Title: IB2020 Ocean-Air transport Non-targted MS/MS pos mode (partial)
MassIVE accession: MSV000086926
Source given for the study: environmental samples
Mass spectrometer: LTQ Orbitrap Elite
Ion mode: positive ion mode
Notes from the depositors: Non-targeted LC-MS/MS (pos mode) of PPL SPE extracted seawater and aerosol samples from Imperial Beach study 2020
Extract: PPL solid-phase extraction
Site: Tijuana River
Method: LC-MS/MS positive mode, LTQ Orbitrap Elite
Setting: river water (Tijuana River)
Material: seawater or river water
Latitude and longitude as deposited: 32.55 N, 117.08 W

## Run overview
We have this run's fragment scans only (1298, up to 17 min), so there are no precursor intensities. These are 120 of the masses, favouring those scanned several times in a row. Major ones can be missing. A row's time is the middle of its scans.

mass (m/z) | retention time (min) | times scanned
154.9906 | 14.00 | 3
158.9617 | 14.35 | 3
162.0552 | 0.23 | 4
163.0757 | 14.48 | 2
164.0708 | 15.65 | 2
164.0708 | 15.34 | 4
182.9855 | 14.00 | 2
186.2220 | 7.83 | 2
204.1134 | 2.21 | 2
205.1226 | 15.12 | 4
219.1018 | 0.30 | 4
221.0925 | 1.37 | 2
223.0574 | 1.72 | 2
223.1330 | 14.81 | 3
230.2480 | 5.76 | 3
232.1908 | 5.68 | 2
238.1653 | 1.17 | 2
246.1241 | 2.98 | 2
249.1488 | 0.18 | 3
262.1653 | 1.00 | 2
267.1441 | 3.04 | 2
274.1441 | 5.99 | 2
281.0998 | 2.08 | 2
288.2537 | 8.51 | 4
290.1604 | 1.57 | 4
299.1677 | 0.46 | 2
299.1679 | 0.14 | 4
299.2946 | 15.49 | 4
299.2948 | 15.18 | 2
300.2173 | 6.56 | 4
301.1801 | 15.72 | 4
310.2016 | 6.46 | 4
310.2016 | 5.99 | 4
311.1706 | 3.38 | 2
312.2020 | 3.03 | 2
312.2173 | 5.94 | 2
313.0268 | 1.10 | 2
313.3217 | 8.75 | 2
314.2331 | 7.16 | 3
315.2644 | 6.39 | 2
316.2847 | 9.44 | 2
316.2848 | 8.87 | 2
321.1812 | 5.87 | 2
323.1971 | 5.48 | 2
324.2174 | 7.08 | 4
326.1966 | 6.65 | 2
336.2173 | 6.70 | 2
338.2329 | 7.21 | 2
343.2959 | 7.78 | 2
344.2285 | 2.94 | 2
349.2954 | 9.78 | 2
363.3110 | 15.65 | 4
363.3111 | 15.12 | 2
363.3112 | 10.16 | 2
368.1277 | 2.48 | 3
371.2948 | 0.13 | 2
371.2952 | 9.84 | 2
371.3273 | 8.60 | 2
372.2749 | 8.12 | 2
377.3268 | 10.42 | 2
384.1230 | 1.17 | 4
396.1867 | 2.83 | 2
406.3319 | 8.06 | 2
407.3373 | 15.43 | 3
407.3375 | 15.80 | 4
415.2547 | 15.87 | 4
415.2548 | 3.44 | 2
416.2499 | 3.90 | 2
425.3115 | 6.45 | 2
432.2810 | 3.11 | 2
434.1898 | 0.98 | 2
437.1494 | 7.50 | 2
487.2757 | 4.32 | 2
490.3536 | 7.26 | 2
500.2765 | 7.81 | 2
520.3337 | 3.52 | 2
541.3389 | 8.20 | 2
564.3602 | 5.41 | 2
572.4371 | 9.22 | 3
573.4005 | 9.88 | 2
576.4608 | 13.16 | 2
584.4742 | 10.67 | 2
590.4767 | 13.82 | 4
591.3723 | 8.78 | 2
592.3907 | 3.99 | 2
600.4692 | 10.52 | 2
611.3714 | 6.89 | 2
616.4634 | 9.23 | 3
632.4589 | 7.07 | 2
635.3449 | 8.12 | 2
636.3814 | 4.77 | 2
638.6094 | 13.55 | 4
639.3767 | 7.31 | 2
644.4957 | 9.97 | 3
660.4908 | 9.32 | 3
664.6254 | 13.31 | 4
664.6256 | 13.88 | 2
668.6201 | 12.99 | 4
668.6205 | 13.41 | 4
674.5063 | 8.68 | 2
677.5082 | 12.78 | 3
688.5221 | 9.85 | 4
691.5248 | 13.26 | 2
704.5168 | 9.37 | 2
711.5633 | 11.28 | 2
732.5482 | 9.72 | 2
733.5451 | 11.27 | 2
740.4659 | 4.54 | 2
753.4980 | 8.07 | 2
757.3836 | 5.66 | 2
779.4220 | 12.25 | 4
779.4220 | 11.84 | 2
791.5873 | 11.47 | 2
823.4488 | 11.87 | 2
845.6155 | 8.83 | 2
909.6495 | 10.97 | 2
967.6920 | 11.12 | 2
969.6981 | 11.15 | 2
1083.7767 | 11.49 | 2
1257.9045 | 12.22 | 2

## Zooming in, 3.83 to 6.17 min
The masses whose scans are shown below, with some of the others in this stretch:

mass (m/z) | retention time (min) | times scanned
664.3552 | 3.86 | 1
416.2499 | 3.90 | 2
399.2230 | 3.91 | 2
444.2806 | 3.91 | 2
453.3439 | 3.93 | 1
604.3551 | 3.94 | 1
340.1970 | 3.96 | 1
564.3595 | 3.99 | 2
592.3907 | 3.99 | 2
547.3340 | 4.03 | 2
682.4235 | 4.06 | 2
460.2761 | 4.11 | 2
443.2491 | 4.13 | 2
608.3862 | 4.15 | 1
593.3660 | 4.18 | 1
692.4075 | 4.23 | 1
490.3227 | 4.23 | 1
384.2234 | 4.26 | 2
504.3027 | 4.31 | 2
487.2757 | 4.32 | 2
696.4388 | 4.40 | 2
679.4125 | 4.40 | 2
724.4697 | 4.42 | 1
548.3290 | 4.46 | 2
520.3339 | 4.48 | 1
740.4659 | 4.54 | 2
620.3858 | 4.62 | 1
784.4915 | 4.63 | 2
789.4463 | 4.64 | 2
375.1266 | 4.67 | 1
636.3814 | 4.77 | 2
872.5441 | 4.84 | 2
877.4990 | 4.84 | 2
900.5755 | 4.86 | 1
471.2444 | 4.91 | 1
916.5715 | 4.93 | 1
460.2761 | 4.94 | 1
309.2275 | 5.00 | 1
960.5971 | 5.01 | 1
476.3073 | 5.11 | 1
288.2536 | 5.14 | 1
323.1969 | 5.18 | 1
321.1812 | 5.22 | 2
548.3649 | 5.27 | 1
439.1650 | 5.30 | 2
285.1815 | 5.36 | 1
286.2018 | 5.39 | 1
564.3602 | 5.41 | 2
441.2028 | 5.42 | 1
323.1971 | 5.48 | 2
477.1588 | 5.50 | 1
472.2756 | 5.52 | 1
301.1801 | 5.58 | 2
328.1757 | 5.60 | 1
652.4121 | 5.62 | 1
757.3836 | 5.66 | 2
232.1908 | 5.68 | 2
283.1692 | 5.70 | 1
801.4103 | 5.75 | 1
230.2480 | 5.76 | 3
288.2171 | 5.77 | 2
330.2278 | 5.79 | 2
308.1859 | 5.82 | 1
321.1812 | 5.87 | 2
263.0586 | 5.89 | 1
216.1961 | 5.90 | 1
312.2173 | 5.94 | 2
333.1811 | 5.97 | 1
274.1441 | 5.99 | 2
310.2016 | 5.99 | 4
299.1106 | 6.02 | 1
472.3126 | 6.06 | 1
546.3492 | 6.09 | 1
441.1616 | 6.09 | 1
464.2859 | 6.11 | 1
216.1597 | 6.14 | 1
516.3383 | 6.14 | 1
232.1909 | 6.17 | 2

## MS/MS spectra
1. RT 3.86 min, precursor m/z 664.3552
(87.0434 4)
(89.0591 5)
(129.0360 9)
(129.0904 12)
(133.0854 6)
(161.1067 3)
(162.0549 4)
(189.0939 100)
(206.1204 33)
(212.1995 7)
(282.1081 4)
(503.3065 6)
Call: By mass alone: 133.0854 C6H13O3+, 129.0904 C7H13O2+, 89.0591 C4H9O2+. No formula scored well. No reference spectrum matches.

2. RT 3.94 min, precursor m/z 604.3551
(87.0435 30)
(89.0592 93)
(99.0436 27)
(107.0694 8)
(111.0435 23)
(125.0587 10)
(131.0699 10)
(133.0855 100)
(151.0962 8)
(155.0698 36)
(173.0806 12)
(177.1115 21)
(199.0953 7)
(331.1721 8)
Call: Assigned product ions: 155.0698 C8H11O3+, 133.0855 C6H13O3+, 89.0592 C4H9O2+. Likely formula C26H50O14 ([M+NH4]+, ion C26H54NO14+). Confidence 0.95.

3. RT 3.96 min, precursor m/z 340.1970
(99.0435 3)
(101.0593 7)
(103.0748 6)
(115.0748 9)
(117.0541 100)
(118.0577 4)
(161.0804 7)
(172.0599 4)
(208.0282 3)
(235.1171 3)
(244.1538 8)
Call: Likely formula C14H26O8 ([M+NH4]+, ion C14H30NO8+). Confidence 0.94.
Ranked candidates for C14H26O8 [M+NH4]+: 0.20 CCOC(=O)CCOCCOCCOCCOCCC(=O)O | 0.13 CCOC(=O)CCOCCOCCOCCOCC(=O)OC | 0.67 none of these

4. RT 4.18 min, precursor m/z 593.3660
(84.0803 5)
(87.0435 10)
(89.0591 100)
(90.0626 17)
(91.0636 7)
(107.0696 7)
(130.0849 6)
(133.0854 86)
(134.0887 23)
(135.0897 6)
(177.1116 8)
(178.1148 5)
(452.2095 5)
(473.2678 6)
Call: Likely HO-PEG13-OH, OCCOCCOCCOCCOCCOCCOCCOCCOCCOCCOCCOCCOCCO (C26H54O14, [M+H]+). Confidence 0.82. Likely class: Organooxygen compounds. What was isolated is the M+2 isotope of that ion.

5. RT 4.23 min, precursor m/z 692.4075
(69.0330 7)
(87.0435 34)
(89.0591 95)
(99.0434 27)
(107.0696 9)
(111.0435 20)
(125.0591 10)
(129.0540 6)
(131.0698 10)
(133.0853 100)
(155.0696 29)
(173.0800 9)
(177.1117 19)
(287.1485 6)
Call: Likely formula C30H58O16 ([M+NH4]+, ion C30H62NO16+). Confidence 0.98.

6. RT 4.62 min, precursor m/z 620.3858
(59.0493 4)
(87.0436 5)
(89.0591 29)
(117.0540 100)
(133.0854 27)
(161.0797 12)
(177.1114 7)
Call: Likely formula C27H54O14 ([M+NH4]+, ion C27H58NO14+). Confidence 0.98. Likely class: Carboxylic acids and derivatives.
Ranked candidates for C27H54O14 [M+NH4]+: 0.42 CCOCCOCCOCCOCCOCCOCCOCCOCCOCCOCCOCCOCC(=O)OC | 0.58 none of these

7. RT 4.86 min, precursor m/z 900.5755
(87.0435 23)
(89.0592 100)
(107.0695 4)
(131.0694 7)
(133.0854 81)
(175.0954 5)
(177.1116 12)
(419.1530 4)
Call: Tentative composition C40H86NO20+. Confidence 0.51.

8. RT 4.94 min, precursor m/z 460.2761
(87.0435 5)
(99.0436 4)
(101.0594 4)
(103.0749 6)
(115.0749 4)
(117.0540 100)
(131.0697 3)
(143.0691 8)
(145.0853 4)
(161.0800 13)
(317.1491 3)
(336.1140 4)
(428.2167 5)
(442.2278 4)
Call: Fragment formulas: 161.0800 C7H13O4+, 117.0540 C5H9O3+. Likely formula C19H38O11 ([M+NH4]+, ion C19H42NO11+). Confidence 0.96. Likely class: Carboxylic acids and derivatives.
Ranked candidates for C19H38O11 [M+NH4]+: 0.16 COC(=O)COCCOCCOCCOCCOCCOCCOCCOCCO | 0.06 O=C(O)CCOCCOCCOCCOCCOCCOCCOCCOCCO | 0.78 none of these

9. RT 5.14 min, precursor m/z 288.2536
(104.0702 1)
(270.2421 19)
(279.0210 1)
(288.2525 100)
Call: Mass differences fit H2O to 270.2421. Likely formula C16H33NO3 ([M+H]+, ion C16H34NO3+). Confidence 0.80.
Ranked candidates for C16H33NO3 [M+H]+: 0.26 carboxymethyl-(2-hydroxydodecyl)-dimethylazanium, CCCCCCCCCCC(O)C[N+](C)(C)CC(=O)[O-] | 0.74 none of these

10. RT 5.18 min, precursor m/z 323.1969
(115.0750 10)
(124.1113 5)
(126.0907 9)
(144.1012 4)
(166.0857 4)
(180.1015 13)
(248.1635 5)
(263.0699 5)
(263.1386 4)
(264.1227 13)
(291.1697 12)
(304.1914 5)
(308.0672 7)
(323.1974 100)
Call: Likely formula C17H26N2O4 ([M+H]+, ion C17H27N2O4+). Confidence 0.80.
Ranked candidates for C17H26N2O4 [M+H]+: 0.05 COc1ccc(OC)c(C(O)CNC(=O)C2CCCC(N)C2)c1 | 0.05 COc1ccc(OC)c(C(O)CNC(=O)C2CCCC2CN)c1 | 0.03 COc1cc(OC)cc(C(O)CNC(=O)C2CCCC(N)C2)c1 | 0.87 none of these

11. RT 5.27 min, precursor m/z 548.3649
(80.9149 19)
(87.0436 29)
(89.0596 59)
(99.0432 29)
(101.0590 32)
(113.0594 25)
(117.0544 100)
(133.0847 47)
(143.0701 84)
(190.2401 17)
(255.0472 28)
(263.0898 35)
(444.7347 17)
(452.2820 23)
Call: Tentative composition C24H54NO12+. This spectrum alone may not be enough to confirm it. Confidence 0.78.

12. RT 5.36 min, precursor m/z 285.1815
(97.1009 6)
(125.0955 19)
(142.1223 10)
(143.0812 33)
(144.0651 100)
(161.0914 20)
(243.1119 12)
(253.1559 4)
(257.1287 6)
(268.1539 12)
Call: Assigned product ions: 144.0651 C6H10NO3+, 143.0812 C6H11N2O2+. Likely formula C14H24N2O4 ([M+H]+, ion C14H25N2O4+). Confidence 0.80. Likely class: Carboxylic acids and derivatives.
Ranked candidates for C14H24N2O4 [M+H]+: 0.15 CCCCCC=CC(=O)NC(CCC(N)=O)C(=O)OC (in silico) | 0.04 CCCCCC=CC(=O)NC(CCCC(N)=O)C(=O)O (in silico) | 0.81 none of these

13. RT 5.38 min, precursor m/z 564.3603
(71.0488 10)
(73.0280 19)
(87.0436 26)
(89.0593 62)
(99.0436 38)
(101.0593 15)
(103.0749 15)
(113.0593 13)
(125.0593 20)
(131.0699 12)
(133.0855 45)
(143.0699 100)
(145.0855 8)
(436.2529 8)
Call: Likely formula C24H50O13 ([M+NH4]+, ion C24H54NO13+). Confidence 0.94. Likely class: Organooxygen compounds.
Ranked candidates for C24H50O13 [M+NH4]+: 0.20 dodecaethylene glycol, OCCOCCOCCOCCOCCOCCOCCOCCOCCOCCOCCOCCO | 0.80 none of these

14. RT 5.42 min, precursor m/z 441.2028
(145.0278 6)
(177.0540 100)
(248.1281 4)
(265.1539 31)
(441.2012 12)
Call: Diferuloyl putrescine, COc1cc(C=CC(=O)NCCCCNC(=O)C=Cc2ccc(O)c(OC)c2)ccc1O; C24H28N2O6, [M+H]+. No standard was run. Confidence 0.94. Likely class: Cinnamic acids and derivatives.
Ranked candidates for C24H28N2O6 [M+H]+: 0.94 Diferuloyl putrescine, COc1cc(C=CC(=O)NCCCCNC(=O)C=Cc2ccc(O)c(OC)c2)ccc1O | 0.06 none of these

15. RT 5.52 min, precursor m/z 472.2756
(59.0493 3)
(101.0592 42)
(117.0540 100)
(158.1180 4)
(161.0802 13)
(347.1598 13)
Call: Likely formula C20H38O11 ([M+NH4]+, ion C20H42NO11+). Confidence 0.91.
Ranked candidates for C20H38O11 [M+NH4]+: 0.12 CCOC(=O)CCOCCOCCOCCOCCOCCOCCOCC(=O)OC | 0.05 COC(=O)COCCOCCOCCOCCOCCOCCOCCOCC(C)=O (in silico) | 0.03 COC(=O)CCCOCCOCCOCCOCCOCCOCCOCC(=O)OC (in silico) | 0.80 none of these

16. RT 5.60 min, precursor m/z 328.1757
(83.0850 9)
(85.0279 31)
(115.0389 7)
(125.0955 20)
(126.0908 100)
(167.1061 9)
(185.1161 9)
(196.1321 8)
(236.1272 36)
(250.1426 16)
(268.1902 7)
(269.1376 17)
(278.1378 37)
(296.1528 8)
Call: Assigned ions: 278.1378 C15H20NO4+, 236.1272 C13H18NO3+, 126.0908 C7H12NO+. Ion formula C16H26NO6+; adduct and structure open. Confidence 0.96.

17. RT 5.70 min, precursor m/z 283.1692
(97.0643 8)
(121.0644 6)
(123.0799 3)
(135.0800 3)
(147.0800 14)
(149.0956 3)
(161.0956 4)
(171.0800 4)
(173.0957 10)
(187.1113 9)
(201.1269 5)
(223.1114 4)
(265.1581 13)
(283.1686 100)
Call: Assigned ions: 265.1581 C19H21O+, 173.0957 C12H13O+, 147.0800 C10H11O+. Ion formula C19H23O2+; adduct and structure open. Confidence 1.00. Likely class: Steroids and steroid derivatives.

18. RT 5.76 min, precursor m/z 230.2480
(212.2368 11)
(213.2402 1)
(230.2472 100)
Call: Likely formula C14H31NO ([M+H]+, ion C14H32NO+). Confidence 0.97.

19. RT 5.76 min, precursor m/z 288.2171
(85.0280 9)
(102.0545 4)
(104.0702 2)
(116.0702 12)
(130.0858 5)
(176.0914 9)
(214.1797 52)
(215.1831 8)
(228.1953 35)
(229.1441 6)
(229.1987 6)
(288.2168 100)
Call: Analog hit: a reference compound | CCCCCCCCCNC(CC(=O)O)C(=O)O | [M+H]+ | delta +28.0313 | +C2H4. So [M+H]+ of C15H29NO4. The scaffold is a hypothesis.

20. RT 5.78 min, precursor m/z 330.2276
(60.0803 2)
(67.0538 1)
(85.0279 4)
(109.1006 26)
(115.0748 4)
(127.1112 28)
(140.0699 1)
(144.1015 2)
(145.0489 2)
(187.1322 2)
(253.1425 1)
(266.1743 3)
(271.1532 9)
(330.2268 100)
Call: Assigned ions: 271.1532 C14H23O5+, 127.1112 C8H15O+, 109.1006 C8H13+. Ion formula C17H32NO5+; adduct and structure open. Confidence 0.98.

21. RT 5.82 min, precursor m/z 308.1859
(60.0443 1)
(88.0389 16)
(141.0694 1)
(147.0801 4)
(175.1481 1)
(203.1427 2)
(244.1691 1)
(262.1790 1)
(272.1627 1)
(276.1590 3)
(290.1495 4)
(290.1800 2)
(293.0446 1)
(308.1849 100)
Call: Assigned ions: 276.1590 C16H22NO3+, 203.1427 C14H19O+, 147.0801 C10H11O+, 88.0389 C3H6NO2+. Likely formula C17H25NO4 ([M+H]+, ion C17H26NO4+). Confidence 0.97.
Ranked candidates for C17H25NO4 [M+H]+: 0.18 C=C1CCCC2(C)CC3OC(=O)C(CNCC(=O)O)C3CC12 (in silico) | 0.82 none of these

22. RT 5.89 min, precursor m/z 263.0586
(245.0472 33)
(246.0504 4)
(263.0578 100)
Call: Clonixin, Cc1c(Cl)cccc1Nc1ncccc1C(=O)O; C13H11ClN2O2, [M+H]+. No standard was run. Confidence 0.94.
Ranked candidates for C13H11ClN2O2 [M+H]+: 0.94 Clonixin, Cc1c(Cl)cccc1Nc1ncccc1C(=O)O | 0.06 none of these

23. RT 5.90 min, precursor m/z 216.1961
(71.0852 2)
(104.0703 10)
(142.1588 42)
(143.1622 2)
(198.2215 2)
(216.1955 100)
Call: Ion formula C12H26NO2+; adduct and structure open. Confidence 1.00. Likely class: Carboxylic acids and derivatives.

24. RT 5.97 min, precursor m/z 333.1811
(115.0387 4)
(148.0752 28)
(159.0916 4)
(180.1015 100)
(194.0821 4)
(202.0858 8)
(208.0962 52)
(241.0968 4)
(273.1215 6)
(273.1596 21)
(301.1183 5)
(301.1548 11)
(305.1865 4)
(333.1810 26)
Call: Likely formula C18H24N2O4 ([M+H]+, ion C18H25N2O4+). Confidence 0.94.

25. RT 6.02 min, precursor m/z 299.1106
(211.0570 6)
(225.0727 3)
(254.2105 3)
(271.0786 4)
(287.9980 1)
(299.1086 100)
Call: Triethyl citrate, CCOC(=O)CC(O)(CC(=O)OCC)C(=O)OCC; C12H20O7, [M+Na]+. No standard was run. Confidence 0.93. Likely class: Carboxylic acids and derivatives.
Ranked candidates for C12H20O7 [M+Na]+: 0.93 Triethyl citrate, CCOC(=O)CC(O)(CC(=O)OCC)C(=O)OCC | 0.07 none of these

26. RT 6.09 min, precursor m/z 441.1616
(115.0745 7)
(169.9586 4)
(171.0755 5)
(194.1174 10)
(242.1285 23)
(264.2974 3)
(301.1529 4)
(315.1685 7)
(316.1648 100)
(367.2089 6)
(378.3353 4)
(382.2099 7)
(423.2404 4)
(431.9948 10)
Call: Tentative composition C22H24ClN6O2+. What was isolated is the M+2 isotope of that ion.

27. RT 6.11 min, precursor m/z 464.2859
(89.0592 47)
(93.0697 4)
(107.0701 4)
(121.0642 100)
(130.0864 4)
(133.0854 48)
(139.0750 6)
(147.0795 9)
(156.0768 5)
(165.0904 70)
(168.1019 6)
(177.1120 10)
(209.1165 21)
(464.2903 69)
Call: By mass alone: 147.0795 C10H11O+, 139.0750 C8H11O2+, 133.0854 C6H13O3+, 121.0642 C8H9O+, 89.0592 C4H9O2+. Possible markers: 133.0854 (polyethylene glycol unit), 89.0592 (polyethylene glycol unit). Tentative formulas, best first: C22H42NO9+, score 0.79. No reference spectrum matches.

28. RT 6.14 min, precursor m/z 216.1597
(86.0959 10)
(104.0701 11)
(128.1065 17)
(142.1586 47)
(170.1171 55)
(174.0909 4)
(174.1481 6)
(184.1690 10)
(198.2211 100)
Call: Mass differences fit C2H6O to 170.1171, C2H2O3 to 142.1586. Fragment formulas: 174.1481 C9H20NO2+, 170.1171 C9H16NO2+, 142.1586 C9H20N+, 128.1065 C7H14NO+, 104.0701 C4H10NO2+, 86.0959 C5H12N+. Ion formula C11H22NO3+; adduct and structure open. Confidence 0.99. Likely class: Carboxylic acids and derivatives.

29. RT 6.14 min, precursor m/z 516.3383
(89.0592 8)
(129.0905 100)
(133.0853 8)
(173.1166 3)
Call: Likely formula C23H46O11 ([M+NH4]+, ion C23H50NO11+). Confidence 0.98.

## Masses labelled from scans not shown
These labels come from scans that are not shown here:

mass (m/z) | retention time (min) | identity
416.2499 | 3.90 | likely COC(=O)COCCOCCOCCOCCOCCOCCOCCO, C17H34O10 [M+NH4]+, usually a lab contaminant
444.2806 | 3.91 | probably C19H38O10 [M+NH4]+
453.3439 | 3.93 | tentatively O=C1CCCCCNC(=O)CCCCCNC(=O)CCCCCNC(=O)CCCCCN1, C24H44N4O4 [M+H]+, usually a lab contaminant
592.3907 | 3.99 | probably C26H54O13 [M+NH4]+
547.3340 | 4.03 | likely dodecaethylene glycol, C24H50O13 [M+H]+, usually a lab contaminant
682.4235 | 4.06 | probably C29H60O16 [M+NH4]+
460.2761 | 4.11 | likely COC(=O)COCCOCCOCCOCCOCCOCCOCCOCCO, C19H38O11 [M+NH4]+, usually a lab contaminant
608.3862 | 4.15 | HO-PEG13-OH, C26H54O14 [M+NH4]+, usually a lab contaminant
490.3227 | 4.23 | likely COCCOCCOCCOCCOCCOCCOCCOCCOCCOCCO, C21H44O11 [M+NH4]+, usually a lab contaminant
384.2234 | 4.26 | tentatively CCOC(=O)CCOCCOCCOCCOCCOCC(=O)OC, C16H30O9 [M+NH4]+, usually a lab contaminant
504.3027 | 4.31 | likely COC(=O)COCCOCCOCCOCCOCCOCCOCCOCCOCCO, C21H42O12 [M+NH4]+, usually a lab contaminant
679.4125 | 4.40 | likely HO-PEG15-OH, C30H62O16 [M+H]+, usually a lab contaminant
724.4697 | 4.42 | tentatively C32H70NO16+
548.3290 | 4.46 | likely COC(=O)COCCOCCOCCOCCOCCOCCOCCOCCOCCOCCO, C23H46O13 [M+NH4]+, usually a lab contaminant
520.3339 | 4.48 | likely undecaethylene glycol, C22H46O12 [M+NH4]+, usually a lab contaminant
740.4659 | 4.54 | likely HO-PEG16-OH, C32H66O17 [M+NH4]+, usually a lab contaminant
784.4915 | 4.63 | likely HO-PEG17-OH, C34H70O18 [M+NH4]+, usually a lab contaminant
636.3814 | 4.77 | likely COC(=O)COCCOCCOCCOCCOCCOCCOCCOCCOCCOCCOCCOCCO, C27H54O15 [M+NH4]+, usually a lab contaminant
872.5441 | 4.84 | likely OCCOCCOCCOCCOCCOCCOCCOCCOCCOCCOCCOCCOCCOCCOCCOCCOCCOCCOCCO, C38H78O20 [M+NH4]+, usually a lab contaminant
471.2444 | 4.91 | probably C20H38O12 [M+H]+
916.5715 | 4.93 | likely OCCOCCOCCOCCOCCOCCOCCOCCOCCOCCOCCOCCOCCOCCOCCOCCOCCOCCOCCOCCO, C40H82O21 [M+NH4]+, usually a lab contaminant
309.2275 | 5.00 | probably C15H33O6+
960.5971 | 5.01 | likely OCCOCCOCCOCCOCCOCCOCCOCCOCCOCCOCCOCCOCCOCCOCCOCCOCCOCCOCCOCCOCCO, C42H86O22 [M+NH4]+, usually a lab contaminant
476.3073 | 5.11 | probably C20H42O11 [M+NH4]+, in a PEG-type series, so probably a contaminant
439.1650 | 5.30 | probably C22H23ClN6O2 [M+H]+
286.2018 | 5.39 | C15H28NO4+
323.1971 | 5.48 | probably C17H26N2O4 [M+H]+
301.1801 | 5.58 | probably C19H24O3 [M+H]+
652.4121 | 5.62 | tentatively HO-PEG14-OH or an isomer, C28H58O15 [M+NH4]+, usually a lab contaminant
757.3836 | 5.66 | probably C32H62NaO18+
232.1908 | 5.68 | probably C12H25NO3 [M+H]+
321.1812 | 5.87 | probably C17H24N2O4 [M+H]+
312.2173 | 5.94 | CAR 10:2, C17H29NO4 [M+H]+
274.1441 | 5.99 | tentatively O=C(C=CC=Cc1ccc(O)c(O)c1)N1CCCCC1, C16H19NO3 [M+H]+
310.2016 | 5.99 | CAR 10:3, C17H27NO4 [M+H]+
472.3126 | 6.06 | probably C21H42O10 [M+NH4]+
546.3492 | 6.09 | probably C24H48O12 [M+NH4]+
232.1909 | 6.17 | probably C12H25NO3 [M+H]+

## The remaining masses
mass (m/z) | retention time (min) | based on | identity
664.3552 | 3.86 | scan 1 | unassigned
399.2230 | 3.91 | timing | probably [M+H]+ of the molecule that gives 416.2499 (likely COC(=O)COCCOCCOCCOCCOCCOCCOCCO), usually a lab contaminant
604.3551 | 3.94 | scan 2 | probably C26H50O14 [M+NH4]+
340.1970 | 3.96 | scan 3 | probably C14H26O8 [M+NH4]+
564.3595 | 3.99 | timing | probably [M+NH4]+ of the molecule that gives 547.3340 (likely dodecaethylene glycol), usually a lab contaminant
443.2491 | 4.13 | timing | probably [M+H]+ of the molecule that gives 460.2761 (likely COC(=O)COCCOCCOCCOCCOCCOCCOCCOCCO), usually a lab contaminant
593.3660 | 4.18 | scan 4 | perhaps an isotope peak of C26H55O14+
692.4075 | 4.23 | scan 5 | probably C30H58O16 [M+NH4]+
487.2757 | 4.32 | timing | probably [M+H]+ of the molecule that gives 504.3027 (likely COC(=O)COCCOCCOCCOCCOCCOCCOCCOCCOCCO), usually a lab contaminant
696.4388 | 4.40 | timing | probably [M+NH4]+ of the molecule that gives 679.4125 (likely HO-PEG15-OH), usually a lab contaminant
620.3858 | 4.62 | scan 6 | probably C27H54O14 [M+NH4]+
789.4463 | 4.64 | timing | probably [M+Na]+ of the molecule that gives 784.4915 (likely HO-PEG17-OH), usually a lab contaminant
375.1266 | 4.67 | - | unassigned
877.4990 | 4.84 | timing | probably [M+Na]+ of the molecule that gives 872.5441 (C38H78O20), usually a lab contaminant
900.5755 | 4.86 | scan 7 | tentatively C40H86NO20+
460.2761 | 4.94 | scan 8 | probably C19H38O11 [M+NH4]+
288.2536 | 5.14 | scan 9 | probably C16H33NO3 [M+H]+
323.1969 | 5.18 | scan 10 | probably C17H26N2O4 [M+H]+
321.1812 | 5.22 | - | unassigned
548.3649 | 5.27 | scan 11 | tentatively C24H54NO12+
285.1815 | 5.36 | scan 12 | probably C14H24N2O4 [M+H]+
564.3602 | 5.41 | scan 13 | probably C24H50O13 [M+NH4]+, in a PEG-type series, so probably a contaminant
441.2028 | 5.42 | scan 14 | Diferuloyl putrescine, C24H28N2O6 [M+H]+
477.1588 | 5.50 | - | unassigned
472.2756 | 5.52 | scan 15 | probably C20H38O11 [M+NH4]+
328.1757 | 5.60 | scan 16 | C16H26NO6+
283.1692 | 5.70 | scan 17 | C19H23O2+
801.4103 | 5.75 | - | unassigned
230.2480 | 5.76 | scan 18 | probably C14H31NO [M+H]+
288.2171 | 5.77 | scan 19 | probably C15H29NO4 [M+H]+
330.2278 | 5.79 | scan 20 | C17H32NO5+
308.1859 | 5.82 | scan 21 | probably C17H25NO4 [M+H]+
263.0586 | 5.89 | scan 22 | Clonixin, C13H11ClN2O2 [M+H]+
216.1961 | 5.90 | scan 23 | C12H26NO2+
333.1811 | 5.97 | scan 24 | probably C18H24N2O4 [M+H]+
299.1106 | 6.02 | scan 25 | Triethyl citrate, C12H20O7 [M+Na]+, usually a lab contaminant
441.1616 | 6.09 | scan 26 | perhaps an isotope peak of C22H24ClN6O2+
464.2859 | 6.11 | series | probably a PEG-type polymer or detergent, in a series 44.026 Da apart in neutral mass
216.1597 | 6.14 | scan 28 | C11H22NO3+
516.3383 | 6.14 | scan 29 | probably C23H46O11 [M+NH4]+

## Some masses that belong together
- At 3.90 min, 2 masses probably come from one molecule, likely COC(=O)COCCOCCOCCOCCOCCOCCOCCO (C17H34O10), usually a lab contaminant: 416.2499 [M+NH4]+ and 399.2230 [M+H]+.
- At 4.03 min, 2 masses probably come from one molecule, likely dodecaethylene glycol (C24H50O13), usually a lab contaminant: 547.3340 [M+H]+ and 564.3595 [M+NH4]+.
- At 4.11 min, 2 masses probably come from one molecule, likely COC(=O)COCCOCCOCCOCCOCCOCCOCCOCCO (C19H38O11), usually a lab contaminant: 460.2761 [M+NH4]+ and 443.2491 [M+H]+.
- At 4.31 min, 2 masses probably come from one molecule, likely COC(=O)COCCOCCOCCOCCOCCOCCOCCOCCOCCO (C21H42O12), usually a lab contaminant: 504.3027 [M+NH4]+ and 487.2757 [M+H]+.
- At 4.40 min, 2 masses probably come from one molecule, likely HO-PEG15-OH (C30H62O16), usually a lab contaminant: 679.4125 [M+H]+ and 696.4388 [M+NH4]+.
- At 4.63 min, 2 masses probably come from one molecule, likely HO-PEG17-OH (C34H70O18), usually a lab contaminant: 784.4915 [M+NH4]+ and 789.4463 [M+Na]+.
- At 4.84 min, 2 masses probably come from one molecule, likely OCCOCCOCCOCCOCCOCCOCCOCCOCCOCCOCCOCCOCCOCCOCCOCCOCCOCCOCCO (C38H78O20), usually a lab contaminant: 872.5441 [M+NH4]+ and 877.4990 [M+Na]+.